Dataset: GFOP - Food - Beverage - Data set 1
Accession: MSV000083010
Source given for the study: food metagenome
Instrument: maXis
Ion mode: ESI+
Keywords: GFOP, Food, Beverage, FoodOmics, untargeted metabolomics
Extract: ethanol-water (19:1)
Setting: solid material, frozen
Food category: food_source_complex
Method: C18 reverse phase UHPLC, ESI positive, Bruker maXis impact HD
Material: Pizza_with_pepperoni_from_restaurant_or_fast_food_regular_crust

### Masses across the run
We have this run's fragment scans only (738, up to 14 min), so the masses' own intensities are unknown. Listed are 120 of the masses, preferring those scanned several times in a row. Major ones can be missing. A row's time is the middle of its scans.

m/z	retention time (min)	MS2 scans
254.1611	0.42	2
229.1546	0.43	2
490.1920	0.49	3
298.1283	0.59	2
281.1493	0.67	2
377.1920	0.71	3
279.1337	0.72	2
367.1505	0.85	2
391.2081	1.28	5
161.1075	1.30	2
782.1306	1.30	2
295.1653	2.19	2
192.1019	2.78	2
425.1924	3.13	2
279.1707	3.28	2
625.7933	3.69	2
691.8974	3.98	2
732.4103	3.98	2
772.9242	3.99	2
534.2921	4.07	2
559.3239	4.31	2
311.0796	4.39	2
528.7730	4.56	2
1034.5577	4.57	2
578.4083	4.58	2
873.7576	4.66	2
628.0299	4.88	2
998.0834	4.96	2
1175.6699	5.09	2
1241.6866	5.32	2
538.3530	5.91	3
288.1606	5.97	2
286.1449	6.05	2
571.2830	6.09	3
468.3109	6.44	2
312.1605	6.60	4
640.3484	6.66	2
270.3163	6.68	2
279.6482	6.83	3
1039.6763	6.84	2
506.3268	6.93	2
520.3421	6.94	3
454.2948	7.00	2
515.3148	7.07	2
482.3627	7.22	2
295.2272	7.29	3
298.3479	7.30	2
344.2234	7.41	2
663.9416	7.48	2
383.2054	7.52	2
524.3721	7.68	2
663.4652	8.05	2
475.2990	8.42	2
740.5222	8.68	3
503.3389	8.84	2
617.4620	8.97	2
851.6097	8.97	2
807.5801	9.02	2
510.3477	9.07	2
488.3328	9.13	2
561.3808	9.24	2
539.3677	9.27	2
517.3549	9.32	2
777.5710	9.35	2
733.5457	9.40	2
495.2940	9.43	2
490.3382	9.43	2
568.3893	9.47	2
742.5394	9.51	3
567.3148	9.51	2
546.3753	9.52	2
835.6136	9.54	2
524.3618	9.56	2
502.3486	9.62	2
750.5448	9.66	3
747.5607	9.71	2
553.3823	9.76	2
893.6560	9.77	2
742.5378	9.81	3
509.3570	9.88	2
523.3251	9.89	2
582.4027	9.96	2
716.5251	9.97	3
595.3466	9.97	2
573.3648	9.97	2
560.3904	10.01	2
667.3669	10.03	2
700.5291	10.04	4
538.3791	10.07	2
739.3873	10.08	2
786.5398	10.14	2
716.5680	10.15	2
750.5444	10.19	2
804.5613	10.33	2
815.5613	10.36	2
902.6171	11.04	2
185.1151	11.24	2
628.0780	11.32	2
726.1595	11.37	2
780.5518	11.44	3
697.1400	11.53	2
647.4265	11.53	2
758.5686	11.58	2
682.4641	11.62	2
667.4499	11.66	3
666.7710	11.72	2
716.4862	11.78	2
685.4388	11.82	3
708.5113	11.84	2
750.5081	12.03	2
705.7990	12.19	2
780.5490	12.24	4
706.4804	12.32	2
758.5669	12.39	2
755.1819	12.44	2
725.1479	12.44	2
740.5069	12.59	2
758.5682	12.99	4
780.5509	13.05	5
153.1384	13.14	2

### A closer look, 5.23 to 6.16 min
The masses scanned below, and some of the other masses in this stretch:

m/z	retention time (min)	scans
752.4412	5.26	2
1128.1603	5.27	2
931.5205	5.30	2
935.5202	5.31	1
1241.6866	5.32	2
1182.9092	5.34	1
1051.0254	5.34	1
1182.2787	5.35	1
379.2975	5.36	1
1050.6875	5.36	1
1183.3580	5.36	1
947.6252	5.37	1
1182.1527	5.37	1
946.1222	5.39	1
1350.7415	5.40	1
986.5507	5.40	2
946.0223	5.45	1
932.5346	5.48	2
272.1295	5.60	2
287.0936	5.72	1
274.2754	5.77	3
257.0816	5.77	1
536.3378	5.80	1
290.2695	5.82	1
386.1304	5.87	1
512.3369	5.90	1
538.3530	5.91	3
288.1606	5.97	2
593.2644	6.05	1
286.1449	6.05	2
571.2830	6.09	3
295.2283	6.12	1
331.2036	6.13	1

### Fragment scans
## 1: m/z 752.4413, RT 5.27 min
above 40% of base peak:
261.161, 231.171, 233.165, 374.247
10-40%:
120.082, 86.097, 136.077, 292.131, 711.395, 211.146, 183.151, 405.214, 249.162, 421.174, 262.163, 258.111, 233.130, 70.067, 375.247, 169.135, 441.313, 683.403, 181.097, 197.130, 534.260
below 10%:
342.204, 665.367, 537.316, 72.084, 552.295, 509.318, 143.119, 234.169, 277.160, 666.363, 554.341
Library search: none. No formula scored well. Low-mass fragments fit 120.082 C8H10N+, 86.097 C5H12N+, 70.067 C4H8N+. Possible markers: 120.082 (phenylalanine immonium), 86.097 (leucine or isoleucine immonium).

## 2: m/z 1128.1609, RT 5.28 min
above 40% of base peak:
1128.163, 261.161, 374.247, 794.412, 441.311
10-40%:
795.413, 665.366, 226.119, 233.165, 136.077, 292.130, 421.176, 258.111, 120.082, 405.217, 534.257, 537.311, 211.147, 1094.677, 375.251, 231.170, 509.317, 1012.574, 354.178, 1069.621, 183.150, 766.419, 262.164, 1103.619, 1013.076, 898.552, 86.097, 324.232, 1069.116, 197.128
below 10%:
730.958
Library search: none. No formula scored well. Low-mass fragments fit 120.082 C8H10N+, 86.097 C5H12N+. Possible markers: 120.082 (phenylalanine immonium), 86.097 (leucine or isoleucine immonium).

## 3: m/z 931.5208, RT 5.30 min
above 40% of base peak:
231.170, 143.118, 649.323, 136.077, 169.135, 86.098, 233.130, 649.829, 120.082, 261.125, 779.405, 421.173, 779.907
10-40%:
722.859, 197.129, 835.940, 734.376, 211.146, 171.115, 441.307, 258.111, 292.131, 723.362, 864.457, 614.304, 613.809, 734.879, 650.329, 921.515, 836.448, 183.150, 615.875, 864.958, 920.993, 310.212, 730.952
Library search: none. No formula scored well. Low-mass fragments fit 120.082 C8H10N+, 86.098 C5H12N+. Possible markers: 120.082 (phenylalanine immonium), 86.098 (leucine or isoleucine immonium).

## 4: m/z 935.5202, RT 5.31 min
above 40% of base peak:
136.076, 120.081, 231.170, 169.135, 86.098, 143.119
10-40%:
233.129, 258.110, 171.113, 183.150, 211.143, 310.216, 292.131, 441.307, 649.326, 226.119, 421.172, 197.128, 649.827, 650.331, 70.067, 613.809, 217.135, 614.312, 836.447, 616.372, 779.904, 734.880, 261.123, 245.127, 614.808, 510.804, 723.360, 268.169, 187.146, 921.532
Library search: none. No formula scored well. Low-mass fragments fit 120.081 C8H10N+, 86.098 C5H12N+, 70.067 C4H8N+. Possible markers: 120.081 (phenylalanine immonium), 86.098 (leucine or isoleucine immonium), 70.067 (proline immonium).

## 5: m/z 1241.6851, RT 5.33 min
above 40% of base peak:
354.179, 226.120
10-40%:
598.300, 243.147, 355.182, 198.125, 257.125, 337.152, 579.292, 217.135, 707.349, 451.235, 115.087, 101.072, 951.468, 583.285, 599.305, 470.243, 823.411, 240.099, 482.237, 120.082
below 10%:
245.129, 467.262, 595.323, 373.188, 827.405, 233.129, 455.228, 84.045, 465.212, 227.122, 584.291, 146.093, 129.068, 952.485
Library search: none. No formula scored well. Low-mass fragments fit 115.087 C5H11N2O+, 101.072 C4H9N2O+, 84.045 C4H6NO+.

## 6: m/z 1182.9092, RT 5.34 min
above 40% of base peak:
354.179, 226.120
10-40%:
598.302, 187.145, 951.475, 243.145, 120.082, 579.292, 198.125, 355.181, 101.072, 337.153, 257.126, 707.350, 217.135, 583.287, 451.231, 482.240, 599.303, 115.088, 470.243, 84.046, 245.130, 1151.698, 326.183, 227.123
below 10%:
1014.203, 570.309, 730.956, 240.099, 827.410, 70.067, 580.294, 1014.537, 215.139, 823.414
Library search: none. No formula scored well. Low-mass fragments fit 120.082 C8H10N+, 115.088 C5H11N2O+, 101.072 C4H9N2O+, 84.046 C4H6NO+. Possible markers: 120.082 (phenylalanine immonium).

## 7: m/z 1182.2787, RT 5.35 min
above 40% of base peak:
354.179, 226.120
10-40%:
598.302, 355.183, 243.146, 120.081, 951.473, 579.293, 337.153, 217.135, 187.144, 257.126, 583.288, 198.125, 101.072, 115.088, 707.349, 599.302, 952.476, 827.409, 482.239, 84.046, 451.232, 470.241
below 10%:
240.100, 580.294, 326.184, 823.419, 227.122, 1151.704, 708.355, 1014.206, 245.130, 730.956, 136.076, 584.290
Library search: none. No formula scored well. Low-mass fragments fit 120.081 C8H10N+, 115.088 C5H11N2O+, 101.072 C4H9N2O+, 84.046 C4H6NO+. Possible markers: 120.081 (phenylalanine immonium).

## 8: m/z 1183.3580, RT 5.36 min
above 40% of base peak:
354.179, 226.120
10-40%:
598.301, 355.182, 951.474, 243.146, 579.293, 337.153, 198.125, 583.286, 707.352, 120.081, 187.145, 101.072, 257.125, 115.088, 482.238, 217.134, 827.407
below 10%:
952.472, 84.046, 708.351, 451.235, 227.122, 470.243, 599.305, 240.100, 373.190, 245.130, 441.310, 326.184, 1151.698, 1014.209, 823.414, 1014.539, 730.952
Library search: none. No formula scored well. Low-mass fragments fit 120.081 C8H10N+, 115.088 C5H11N2O+, 101.072 C4H9N2O+, 84.046 C4H6NO+.

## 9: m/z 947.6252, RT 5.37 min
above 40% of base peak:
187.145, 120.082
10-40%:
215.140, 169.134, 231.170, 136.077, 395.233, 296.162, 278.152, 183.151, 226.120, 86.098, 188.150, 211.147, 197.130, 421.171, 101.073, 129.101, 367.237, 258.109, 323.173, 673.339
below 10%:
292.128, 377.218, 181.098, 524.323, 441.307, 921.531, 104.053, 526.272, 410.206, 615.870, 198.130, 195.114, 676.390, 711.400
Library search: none. No formula scored well. Low-mass fragments fit 120.082 C8H10N+, 101.073 C4H9N2O+, 86.098 C5H12N+. Possible markers: 120.082 (phenylalanine immonium).

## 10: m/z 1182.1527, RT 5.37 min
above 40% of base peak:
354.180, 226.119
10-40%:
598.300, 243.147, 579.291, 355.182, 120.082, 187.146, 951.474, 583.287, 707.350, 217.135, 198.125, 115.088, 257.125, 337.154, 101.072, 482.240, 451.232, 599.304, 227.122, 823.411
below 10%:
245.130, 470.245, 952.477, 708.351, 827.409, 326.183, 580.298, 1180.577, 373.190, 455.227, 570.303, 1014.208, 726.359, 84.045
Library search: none. No formula scored well. Low-mass fragments fit 120.082 C8H10N+, 115.088 C5H11N2O+, 101.072 C4H9N2O+, 84.045 C4H6NO+. Possible markers: 120.082 (phenylalanine immonium).

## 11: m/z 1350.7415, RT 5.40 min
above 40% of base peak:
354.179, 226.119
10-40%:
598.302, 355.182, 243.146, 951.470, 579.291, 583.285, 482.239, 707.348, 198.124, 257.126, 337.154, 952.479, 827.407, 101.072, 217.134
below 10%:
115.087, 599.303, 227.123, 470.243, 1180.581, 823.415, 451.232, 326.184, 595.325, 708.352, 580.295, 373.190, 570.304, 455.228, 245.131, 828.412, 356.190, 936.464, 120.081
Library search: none. No formula scored well. Low-mass fragments fit 120.081 C8H10N+, 115.087 C5H11N2O+, 101.072 C4H9N2O+.

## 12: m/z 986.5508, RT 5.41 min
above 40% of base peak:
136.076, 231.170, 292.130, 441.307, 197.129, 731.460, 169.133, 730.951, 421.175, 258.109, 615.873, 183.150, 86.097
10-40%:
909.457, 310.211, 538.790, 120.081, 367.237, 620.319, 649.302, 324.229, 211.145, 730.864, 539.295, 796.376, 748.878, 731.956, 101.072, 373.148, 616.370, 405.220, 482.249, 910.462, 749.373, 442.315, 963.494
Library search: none. No formula scored well. Low-mass fragments fit 101.072 C4H9N2O+, 86.097 C5H12N+. Possible markers: 86.097 (leucine or isoleucine immonium).

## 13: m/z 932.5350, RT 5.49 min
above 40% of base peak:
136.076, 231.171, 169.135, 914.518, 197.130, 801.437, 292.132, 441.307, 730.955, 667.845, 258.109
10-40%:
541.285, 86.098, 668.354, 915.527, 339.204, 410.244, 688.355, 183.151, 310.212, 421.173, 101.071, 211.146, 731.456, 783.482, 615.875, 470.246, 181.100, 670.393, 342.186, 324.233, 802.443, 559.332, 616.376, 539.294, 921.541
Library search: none. No formula scored well. Low-mass fragments fit 101.071 C4H9N2O+, 86.098 C5H12N+. Possible markers: 86.098 (leucine or isoleucine immonium).

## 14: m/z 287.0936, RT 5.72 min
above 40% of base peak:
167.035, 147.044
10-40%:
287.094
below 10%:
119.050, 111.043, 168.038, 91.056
Ion C16H15O5+, likely [M+H]+ of C16H14O5; structure open. A better scan would help confirm this.
Structure candidates for C16H14O5 [M+H]+, most likely first:
  Isooxypeucedanin, CC(C)C(=O)COc1c2ccoc2cc2oc(=O)ccc12 (0.14)
  something else (0.86)

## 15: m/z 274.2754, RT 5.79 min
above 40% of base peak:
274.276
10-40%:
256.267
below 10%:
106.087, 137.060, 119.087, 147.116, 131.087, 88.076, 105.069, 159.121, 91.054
Peaks explained: 106.087 C4H12NO2+, 88.076 C4H10NO+. Best ion formula, uncertain: C16H36NO2+.

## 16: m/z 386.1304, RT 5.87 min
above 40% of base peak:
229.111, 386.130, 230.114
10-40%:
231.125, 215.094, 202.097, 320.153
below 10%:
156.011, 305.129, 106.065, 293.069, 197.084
Fragment formulas: 231.125 C12H15N4O+, 215.094 C11H11N4O+. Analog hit: Sulfapyrazole | Cc1cc(NS(=O)(=O)c2ccc(N)cc2)n(-c2ccccc2)n1 | [M+H]+ | delta +57.0215 | +C2H3NO. Formula C18H19N5O3S, [M+H]+. The scaffold is a hypothesis.

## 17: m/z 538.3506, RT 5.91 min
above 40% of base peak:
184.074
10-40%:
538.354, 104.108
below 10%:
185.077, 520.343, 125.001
Fragment formulas: 184.074 C5H15NO4P+, 104.108 C5H14NO+. Ion C26H53NO8P+, likely [M+H]+ of C26H52NO8P; structure open. Class: Glycerophospholipids.

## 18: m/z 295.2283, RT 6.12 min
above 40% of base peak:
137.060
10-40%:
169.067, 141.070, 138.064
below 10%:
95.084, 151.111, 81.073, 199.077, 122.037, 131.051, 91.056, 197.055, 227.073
Assigned product ions: 151.111 C10H15O+, 141.070 C11H9+, 137.060 C8H9O2+. Ion C18H31O3+, likely [M+H]+ of C18H30O3; structure open. Class: Phenols.
Structure candidates for C18H30O3 [M+H]+, most likely first:
  4-(3-hydroxyundecyl)-2-methoxyphenol, CCCCCCCCC(O)CCc1ccc(O)c(OC)c1 (in silico) (0.09)
  4-(11-hydroxyundecyl)-2-methoxyphenol, COc1cc(CCCCCCCCCCCO)ccc1O (0.08)
  4-(5-hydroxy-3-methyldecyl)-2-methoxyphenol, CCCCCC(O)CC(C)CCc1ccc(O)c(OC)c1 (0.07)
  4-[(3S,5S)-3-hydroxy-5-methyldecyl]-2-methoxyphenol, CCCCCC(C)CC(O)CCc1ccc(O)c(OC)c1 (0.05)
  something else (0.71)

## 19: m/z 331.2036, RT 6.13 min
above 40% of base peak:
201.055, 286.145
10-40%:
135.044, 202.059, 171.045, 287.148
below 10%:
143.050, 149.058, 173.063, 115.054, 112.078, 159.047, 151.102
Fragment formulas: 286.145 C17H20NO3+, 201.055 C12H9O3+, 171.045 C11H7O2+, 135.044 C8H7O2+. Ion C19H27N2O3+, likely [M+H]+ of C19H26N2O3; structure open. Class: Benzodioxoles.

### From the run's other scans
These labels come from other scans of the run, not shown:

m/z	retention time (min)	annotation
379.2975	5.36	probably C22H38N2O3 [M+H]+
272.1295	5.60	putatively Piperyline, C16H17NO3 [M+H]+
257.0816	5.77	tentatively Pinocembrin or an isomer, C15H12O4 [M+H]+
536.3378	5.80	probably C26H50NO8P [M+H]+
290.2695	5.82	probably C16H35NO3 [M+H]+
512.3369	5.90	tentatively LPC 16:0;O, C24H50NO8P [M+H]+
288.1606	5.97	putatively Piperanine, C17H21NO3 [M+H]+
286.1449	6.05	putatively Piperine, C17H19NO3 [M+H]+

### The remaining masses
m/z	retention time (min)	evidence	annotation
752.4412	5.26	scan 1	unassigned
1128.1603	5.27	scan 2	unassigned
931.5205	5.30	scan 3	unassigned
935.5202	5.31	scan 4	unassigned
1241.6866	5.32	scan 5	unassigned
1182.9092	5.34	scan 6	unassigned
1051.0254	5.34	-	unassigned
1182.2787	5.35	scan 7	unassigned
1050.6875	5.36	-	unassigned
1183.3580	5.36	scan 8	unassigned
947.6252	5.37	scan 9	unassigned
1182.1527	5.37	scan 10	unassigned
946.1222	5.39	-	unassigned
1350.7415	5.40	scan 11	unassigned
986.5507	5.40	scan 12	unassigned
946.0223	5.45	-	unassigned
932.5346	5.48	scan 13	unassigned
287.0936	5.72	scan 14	probably C16H14O5 [M+H]+
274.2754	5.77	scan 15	tentatively C16H36NO2+
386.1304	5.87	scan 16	probably C18H19N5O3S [M+H]+
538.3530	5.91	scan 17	probably C26H52NO8P [M+H]+
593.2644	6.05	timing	probably [2M+Na]+ of the molecule that gives 286.1449 (putatively Piperine)
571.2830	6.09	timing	probably [2M+H]+ of the molecule that gives 286.1449 (putatively Piperine)
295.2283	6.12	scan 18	probably C18H30O3 [M+H]+
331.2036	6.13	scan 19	probably C19H26N2O3 [M+H]+

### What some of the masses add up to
- At 6.05 min, 3 masses probably come from one molecule, putatively Piperine (C17H19NO3): 286.1449 [M+H]+, 571.2830 [2M+H]+ and 593.2644 [2M+Na]+.